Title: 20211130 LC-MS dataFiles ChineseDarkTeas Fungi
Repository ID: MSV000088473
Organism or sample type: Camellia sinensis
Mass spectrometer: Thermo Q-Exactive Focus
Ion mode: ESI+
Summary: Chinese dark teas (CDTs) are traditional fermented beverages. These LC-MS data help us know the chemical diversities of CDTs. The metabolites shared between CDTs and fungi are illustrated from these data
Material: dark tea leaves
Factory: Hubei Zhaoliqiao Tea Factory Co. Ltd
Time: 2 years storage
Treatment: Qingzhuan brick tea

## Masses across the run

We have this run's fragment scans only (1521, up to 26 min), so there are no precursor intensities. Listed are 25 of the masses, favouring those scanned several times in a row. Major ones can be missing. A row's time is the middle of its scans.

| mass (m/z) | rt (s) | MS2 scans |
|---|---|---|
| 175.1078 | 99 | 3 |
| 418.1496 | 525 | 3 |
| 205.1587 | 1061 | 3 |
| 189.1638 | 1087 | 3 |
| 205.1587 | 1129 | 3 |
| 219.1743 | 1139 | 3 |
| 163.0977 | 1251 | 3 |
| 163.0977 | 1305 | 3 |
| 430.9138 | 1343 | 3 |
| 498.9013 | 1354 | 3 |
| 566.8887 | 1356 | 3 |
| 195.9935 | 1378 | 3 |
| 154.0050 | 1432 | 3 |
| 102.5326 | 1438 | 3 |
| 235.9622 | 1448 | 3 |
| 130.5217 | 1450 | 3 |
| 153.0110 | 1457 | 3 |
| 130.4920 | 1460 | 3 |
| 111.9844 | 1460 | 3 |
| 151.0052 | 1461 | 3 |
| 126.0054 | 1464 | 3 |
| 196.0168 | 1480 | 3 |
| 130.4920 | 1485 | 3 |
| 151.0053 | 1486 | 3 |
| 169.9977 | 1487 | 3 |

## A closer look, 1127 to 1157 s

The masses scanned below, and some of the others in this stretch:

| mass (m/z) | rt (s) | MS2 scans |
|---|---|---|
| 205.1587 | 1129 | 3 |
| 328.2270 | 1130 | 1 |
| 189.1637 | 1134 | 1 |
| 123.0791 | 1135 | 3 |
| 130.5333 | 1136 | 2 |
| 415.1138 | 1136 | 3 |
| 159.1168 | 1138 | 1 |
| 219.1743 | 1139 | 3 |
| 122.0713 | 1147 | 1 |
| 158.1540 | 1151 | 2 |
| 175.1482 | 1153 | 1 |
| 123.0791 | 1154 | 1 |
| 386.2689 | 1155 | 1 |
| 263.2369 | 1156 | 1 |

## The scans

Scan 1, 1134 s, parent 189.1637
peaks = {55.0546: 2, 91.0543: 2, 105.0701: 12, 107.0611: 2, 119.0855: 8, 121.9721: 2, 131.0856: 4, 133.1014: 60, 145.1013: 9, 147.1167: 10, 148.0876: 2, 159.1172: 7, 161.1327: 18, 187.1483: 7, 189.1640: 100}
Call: The ion is C14H21+.
Assigned peaks:
  189.1640 C14H21+ precursor
  161.1327 C12H17+
  159.1172 C12H15+
  147.1167 C11H15+
  145.1013 C11H13+
  133.1014 C10H13+
  131.0856 C10H11+
  119.0855 C9H11+
  105.0701 C8H9+
  91.0543 C7H7+
Possible structures for C14H22O [M+H-H2O]+ (probability):
  2,6-Di-tert-butylphenol, CC(C)(C)c1cccc(C(C)(C)C)c1O, p=0.23
  other, p=0.77

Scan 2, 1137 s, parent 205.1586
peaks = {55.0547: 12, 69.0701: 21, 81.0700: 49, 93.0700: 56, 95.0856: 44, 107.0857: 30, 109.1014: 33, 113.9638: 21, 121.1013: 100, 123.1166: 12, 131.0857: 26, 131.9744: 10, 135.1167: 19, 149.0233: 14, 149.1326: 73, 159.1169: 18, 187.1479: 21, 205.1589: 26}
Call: The ion is C14H21O+.
Assigned peaks:
  205.1589 C14H21O+ precursor
  187.1479 C14H19+
  159.1169 C12H15+
  149.1326 C11H17+
  135.1167 C10H15+
  131.0857 C10H11+
  123.1166 C9H15+
  121.1013 C9H13+
  109.1014 C8H13+
  107.0857 C8H11+
  95.0856 C7H11+
  93.0700 C7H9+
  81.0700 C6H9+
  69.0701 C5H9+
  55.0547 C4H7+

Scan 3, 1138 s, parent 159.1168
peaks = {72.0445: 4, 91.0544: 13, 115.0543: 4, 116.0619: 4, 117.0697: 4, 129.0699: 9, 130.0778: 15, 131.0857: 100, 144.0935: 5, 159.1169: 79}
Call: The ion is C12H15+.
Assigned peaks:
  159.1169 C12H15+ precursor
  131.0857 C10H11+
  130.0778 C10H10+•
  129.0699 C10H9+
  91.0544 C7H7+

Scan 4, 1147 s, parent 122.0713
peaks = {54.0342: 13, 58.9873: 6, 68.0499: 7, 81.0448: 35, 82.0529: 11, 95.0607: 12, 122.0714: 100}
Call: The ion is C6H8N3+.
Assigned peaks:
  122.0714 C6H8N3+ precursor
  95.0607 C5H7N2+
  81.0448 C4H5N2+
  68.0499 C4H6N+
  54.0342 C3H4N+

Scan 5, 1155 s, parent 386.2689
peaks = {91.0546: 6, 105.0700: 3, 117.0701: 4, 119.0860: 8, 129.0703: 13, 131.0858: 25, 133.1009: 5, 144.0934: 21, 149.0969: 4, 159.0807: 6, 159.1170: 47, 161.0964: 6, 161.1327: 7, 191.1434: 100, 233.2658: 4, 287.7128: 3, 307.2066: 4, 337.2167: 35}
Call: Ion C24H36NO3+, likely [M+NH4]+ of C24H32O3; structure open.
Assigned peaks:
  337.2167 C23H29O2+
  191.1434 C13H19O+
  161.1327 C12H17+
  161.0964 C11H13O+
  159.1170 C12H15+
  159.0807 C11H11O+
  144.0934 C11H12+•
  133.1009 C10H13+
  131.0858 C10H11+
  129.0703 C10H9+
  119.0860 C9H11+
  117.0701 C9H9+
  91.0546 C7H7+

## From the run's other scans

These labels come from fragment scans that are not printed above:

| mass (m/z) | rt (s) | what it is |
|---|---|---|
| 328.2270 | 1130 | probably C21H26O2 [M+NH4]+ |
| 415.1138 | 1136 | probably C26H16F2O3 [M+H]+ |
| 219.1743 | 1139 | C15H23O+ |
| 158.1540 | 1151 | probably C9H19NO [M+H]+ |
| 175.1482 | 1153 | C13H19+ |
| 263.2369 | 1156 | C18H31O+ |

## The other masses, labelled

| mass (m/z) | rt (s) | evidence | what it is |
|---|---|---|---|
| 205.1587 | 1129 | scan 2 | C14H21O+ |
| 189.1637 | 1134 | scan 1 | C14H21+ |
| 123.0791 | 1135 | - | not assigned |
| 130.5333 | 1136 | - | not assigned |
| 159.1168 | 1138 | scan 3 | C12H15+ |
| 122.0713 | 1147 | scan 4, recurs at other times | C6H8N3+ (perhaps background, or a peak's tail) |
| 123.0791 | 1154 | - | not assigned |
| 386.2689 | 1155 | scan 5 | probably C24H32O3 [M+NH4]+ |